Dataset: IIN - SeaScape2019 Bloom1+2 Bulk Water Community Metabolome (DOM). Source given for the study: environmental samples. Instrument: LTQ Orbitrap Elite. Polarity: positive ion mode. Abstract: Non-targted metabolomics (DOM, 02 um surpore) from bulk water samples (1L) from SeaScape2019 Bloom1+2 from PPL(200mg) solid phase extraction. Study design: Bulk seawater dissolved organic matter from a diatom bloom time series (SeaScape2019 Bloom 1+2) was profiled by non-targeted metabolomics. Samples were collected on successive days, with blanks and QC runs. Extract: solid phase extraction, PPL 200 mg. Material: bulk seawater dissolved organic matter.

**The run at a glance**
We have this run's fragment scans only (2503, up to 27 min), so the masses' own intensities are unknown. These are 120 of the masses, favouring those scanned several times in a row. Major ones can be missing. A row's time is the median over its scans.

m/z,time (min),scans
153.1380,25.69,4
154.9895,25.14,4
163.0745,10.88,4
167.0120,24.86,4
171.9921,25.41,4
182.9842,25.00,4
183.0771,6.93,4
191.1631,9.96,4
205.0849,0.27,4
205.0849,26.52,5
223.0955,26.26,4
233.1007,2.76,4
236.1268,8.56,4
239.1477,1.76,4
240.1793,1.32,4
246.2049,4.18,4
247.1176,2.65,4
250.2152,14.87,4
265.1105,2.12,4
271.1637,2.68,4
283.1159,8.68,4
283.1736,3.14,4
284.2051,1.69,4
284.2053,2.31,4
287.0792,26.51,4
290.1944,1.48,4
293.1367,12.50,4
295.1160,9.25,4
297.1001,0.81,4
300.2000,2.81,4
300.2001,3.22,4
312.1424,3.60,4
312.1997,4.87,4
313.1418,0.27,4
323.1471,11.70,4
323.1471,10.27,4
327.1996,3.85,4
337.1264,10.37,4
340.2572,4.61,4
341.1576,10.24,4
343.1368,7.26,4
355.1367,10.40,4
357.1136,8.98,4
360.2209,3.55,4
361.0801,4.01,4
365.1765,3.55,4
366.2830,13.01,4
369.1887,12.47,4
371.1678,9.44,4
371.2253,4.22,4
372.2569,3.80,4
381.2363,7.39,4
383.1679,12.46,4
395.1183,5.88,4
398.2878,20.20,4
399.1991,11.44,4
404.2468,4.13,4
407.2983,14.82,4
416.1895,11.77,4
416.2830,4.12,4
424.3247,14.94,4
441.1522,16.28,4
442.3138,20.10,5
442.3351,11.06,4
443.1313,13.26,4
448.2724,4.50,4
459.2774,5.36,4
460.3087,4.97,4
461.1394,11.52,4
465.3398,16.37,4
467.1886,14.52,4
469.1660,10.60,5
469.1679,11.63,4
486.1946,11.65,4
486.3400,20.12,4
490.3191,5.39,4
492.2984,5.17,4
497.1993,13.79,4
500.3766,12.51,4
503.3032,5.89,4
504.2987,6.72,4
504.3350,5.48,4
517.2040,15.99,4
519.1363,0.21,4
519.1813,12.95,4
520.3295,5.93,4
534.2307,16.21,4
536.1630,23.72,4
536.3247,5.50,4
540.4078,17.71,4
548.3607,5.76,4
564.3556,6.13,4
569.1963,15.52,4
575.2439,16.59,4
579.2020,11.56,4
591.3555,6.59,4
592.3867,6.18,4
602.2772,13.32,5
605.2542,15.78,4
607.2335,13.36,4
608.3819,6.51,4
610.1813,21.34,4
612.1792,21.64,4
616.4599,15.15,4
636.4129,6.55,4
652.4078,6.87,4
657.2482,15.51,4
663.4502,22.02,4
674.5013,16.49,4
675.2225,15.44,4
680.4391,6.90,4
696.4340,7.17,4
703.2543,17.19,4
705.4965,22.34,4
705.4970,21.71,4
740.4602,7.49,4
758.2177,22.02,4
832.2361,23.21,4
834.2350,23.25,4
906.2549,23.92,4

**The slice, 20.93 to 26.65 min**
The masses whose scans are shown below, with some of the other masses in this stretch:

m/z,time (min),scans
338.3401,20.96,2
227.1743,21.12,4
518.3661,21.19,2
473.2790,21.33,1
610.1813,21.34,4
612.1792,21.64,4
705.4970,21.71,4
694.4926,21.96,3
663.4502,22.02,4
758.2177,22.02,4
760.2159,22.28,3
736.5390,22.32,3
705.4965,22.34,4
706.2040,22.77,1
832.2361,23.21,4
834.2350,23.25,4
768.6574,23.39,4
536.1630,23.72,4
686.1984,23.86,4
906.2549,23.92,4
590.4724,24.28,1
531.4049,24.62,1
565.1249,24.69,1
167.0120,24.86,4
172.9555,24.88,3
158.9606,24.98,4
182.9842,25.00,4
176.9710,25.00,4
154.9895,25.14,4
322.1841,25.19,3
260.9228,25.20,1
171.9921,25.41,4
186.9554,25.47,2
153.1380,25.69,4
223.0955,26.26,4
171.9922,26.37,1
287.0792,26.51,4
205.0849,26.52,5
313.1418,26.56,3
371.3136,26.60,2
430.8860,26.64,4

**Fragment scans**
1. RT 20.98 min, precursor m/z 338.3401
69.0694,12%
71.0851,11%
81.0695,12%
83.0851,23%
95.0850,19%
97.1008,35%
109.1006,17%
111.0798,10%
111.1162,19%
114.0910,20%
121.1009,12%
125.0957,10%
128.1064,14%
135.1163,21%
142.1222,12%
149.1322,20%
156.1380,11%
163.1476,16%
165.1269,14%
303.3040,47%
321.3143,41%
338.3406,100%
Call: C22H44NO+; most likely C22H43NO as [M+H]+. No structure assigned. Class: Fatty Acyls.
Assigned peaks:
  338.3406 C22H44NO+ precursor
  321.3143 C22H41O+ (loss of NH3)
  303.3040 C22H39+ (loss of H2O + NH3)
  165.1269 C11H17O+
  163.1476 C12H19+
  156.1380 C9H18NO+ (loss of C13H26)
  149.1322 C11H17+
  142.1222 C8H16NO+ (loss of C14H28)
  135.1163 C10H15+
  128.1064 C7H14NO+
  125.0957 C8H13O+
  121.1009 C9H13+
  114.0910 C6H12NO+
  111.1162 C8H15+
  111.0798 C7H11O+
  109.1006 C8H13+
  97.1008 C7H13+
  95.0850 C7H11+
  83.0851 C6H11+
  81.0695 C6H9+
  71.0851 C5H11+
  69.0694 C5H9+

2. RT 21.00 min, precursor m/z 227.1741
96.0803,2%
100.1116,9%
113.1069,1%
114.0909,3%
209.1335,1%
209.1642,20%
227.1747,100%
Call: C12H23N2O2+; most likely C12H22N2O2 as [M+H]+. No structure assigned.
Chance of each structure for C12H22N2O2 [M+H]+:
  0.41 1,8-diazacyclotetradeca-7,14-diene-7,14-diol, OC1=NCCCCCC(O)=NCCCCC1
  0.11 1,8-diazacyclotetradecane-2,7-dione, O=C1CCCCC(=O)NCCCCCCN1
  0.06 6-(3,4,5,6-tetrahydro-2H-azepin-7-ylamino)hexanoic acid, O=C(O)CCCCCNC1=NCCCCC1
  0.42 not listed
Assigned peaks:
  227.1747 C12H23N2O2+ precursor
  209.1642 C12H21N2O+ (loss of H2O)
  114.0909 C6H12NO+ (loss of C6H11NO)
  100.1116 C6H14N+ (loss of C6H9NO2)
  96.0803 C6H10N+ (loss of C6H13NO2)

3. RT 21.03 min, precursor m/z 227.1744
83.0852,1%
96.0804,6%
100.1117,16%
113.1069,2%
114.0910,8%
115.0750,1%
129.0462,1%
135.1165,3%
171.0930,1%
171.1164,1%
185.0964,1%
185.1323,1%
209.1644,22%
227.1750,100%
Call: The ion is C12H23N2O2+.
Assigned peaks:
  227.1750 C12H23N2O2+ precursor
  209.1644 C12H21N2O+ (loss of H2O)
  135.1165 C10H15+ (loss of C2H8N2O2)
  114.0910 C6H12NO+ (loss of C6H11NO)
  113.1069 C6H13N2+ (loss of C6H10O2)
  100.1117 C6H14N+ (loss of C6H9NO2)
  96.0804 C6H10N+ (loss of C6H13NO2)

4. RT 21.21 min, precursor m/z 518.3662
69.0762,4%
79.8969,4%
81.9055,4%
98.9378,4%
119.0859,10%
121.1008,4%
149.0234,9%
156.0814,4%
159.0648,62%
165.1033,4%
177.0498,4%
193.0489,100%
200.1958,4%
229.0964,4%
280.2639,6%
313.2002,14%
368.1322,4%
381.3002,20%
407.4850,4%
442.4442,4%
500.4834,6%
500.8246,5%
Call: The ion is C27H52NO8+.
Assigned peaks:
  381.3002 C26H39NO+•
  313.2002 C17H29O5+
  193.0489 C10H9O4+
  159.0648 C7H11O4+
  149.0234 C8H5O3+
  121.1008 C9H13+
  119.0859 C9H11+

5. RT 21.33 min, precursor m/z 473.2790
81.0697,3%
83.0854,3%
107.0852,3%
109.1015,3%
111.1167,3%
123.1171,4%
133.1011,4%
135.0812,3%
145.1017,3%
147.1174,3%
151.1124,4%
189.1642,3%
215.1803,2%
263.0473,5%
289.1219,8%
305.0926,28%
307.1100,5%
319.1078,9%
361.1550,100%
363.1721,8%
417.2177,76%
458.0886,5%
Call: C28H42O4P+; most likely C28H41O4P as [M+H]+. No structure assigned.
Chance of each structure for C28H41O4P [M+H]+:
  0.49 CC(C)(C)c1cc2c(c(C(C)(C)C)c1)OP(=O)(O)Oc1c-2cc(C(C)(C)C)cc1C(C)(C)C
  0.03 CCCc1cc2c(c(C(C)(C)C)c1)OP(=O)(O)Oc1c(cc(CCC)cc1C(C)(C)C)CC2
  0.48 not listed
Assigned peaks:
  417.2177 C24H34O4P+ (loss of C4H8)
  361.1550 C20H26O4P+ (loss of C8H16)
  319.1078 C17H20O4P+ (loss of C11H22)
  305.0926 C16H18O4P+ (loss of C12H24)

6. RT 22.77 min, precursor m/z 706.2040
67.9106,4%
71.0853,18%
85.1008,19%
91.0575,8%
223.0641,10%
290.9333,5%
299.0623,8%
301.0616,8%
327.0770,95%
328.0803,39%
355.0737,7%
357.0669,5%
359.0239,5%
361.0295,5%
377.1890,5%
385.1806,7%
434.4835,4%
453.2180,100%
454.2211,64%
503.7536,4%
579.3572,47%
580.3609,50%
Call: By mass alone: 85.1008 C6H13+, 71.0853 C5H11+. No confident formula. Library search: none.

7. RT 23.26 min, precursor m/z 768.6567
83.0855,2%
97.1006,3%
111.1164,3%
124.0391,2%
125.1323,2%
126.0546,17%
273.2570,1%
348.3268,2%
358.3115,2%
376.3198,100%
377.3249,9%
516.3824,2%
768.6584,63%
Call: Best ion formula, uncertain: C48H86N3O4+.
Assigned peaks:
  768.6584 C48H86N3O4+ precursor
  376.3198 C24H42NO2+
  126.0546 C6H8NO2+

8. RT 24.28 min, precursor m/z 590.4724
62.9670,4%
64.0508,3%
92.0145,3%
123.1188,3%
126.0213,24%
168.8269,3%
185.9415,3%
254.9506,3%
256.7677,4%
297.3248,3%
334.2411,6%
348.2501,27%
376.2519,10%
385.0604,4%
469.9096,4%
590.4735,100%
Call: The ion is C34H65NNaO5+. Another ion of the same compound would help confirm this.

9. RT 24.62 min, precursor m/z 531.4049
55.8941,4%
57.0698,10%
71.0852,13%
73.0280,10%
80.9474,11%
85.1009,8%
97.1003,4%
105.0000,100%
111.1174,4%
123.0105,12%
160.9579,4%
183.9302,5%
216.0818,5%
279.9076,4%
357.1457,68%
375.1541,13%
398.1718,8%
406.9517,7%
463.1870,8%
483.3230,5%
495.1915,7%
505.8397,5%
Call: C30H59O5S+; most likely C30H58O5S as [M+H]+. No structure assigned. Class: Carboxylic acids and derivatives.
Chance of each structure for C30H58O5S [M+H]+:
  0.44 Didodecyl 3,3'-sulphinylbispropionate, CCCCCCCCCCCCOC(=O)CC[S+]([O-])CCC(=O)OCCCCCCCCCCCC
  0.56 not listed
Assigned peaks:
  123.0105 C3H7O3S+
  111.1174 C8H15+
  105.0000 C3H5O2S+
  97.1003 C7H13+
  85.1009 C6H13+
  73.0280 C3H5O2+
  71.0852 C5H11+
  57.0698 C4H9+

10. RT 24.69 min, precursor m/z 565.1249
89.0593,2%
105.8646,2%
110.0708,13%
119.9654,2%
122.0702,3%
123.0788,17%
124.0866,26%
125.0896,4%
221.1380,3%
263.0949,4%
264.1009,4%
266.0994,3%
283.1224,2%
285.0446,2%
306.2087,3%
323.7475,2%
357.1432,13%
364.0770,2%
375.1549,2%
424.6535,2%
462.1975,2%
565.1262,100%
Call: By mass alone: 124.0866 C6H10N3+, 110.0708 C5H8N3+, 89.0593 C4H9O2+. Often a marker: 110.0708 (histidine immonium); isomers are possible. No confident formula. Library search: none.

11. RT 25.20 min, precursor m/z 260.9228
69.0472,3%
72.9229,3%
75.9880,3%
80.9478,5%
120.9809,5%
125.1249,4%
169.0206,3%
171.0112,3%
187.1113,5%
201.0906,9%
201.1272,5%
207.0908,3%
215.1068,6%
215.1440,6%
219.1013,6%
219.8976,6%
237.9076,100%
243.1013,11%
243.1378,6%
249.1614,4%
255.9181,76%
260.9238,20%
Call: Reads as inorganic or metal-containing ion.

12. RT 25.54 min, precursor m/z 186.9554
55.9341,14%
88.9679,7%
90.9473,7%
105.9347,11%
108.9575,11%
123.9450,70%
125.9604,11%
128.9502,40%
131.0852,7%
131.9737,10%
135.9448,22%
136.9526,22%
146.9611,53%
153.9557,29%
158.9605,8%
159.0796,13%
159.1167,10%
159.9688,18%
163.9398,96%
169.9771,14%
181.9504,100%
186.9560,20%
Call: Reads as inorganic or metal-containing ion.

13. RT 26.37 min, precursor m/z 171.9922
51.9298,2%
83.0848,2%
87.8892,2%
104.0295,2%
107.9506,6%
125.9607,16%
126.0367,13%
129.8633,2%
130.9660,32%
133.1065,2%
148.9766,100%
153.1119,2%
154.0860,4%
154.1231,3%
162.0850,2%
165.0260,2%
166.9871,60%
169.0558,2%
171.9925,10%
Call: Reads as inorganic or metal-containing ion.

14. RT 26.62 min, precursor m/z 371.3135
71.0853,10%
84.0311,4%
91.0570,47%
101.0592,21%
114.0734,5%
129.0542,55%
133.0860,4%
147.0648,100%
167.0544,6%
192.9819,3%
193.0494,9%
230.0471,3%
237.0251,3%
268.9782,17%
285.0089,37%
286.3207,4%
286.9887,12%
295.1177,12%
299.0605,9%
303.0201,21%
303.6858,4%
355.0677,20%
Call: [M+H]+ of C22H42O4; best candidate, uncertain: Di(2-ethylhexyl) adipate, CCCCC(CC)COC(=O)CCCCC(=O)OCC(CC)CCCC. Class: Fatty Acyls.
Chance of each structure for C22H42O4 [M+H]+:
  0.61 Di(2-ethylhexyl) adipate, CCCCC(CC)COC(=O)CCCCC(=O)OCC(CC)CCCC
  0.07 Dioctyl adipate, CCCCCCCCOC(=O)CCCCC(=O)OCCCCCCCC
  0.32 not listed
Assigned peaks:
  147.0648 C6H11O4+
  129.0542 C6H9O3+
  101.0592 C5H9O2+
  71.0853 C5H11+

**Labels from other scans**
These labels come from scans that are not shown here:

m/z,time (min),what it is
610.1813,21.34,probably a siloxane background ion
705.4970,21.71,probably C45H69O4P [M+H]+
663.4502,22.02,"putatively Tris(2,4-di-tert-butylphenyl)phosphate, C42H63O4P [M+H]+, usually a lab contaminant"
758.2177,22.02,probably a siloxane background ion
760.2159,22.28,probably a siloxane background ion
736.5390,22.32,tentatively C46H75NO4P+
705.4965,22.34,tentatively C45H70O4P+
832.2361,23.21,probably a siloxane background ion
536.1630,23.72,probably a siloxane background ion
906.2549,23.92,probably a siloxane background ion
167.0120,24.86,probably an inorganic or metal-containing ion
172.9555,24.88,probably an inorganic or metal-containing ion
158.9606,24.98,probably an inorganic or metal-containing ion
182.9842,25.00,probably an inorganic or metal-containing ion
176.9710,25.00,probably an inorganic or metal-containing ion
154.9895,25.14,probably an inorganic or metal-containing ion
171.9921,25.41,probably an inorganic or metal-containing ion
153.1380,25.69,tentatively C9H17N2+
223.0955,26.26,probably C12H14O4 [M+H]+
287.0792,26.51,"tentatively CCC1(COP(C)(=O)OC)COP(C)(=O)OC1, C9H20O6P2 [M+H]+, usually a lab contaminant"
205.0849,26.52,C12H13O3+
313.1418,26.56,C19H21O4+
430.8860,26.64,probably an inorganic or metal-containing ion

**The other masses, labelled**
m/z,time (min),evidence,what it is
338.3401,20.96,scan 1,probably C22H43NO [M+H]+
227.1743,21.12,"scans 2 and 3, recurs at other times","probably C12H22N2O2 [M+H]+ (perhaps background, or a peak's tail)"
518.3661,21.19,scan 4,C27H52NO8+
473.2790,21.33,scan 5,probably C28H41O4P [M+H]+
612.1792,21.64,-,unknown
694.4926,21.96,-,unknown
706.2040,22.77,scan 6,unknown
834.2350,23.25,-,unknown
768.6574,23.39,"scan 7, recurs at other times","tentatively C48H86N3O4+ (perhaps background, or a peak's tail)"
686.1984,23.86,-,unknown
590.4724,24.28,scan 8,probably C34H65NNaO5+
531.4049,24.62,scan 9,probably C30H58O5S [M+H]+
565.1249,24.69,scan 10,unknown
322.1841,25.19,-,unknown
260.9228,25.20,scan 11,probably an inorganic or metal-containing ion
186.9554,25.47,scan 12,probably an inorganic or metal-containing ion
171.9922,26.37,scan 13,probably an inorganic or metal-containing ion
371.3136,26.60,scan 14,"tentatively Di(2-ethylhexyl) adipate, C22H42O4 [M+H]+, usually a lab contaminant"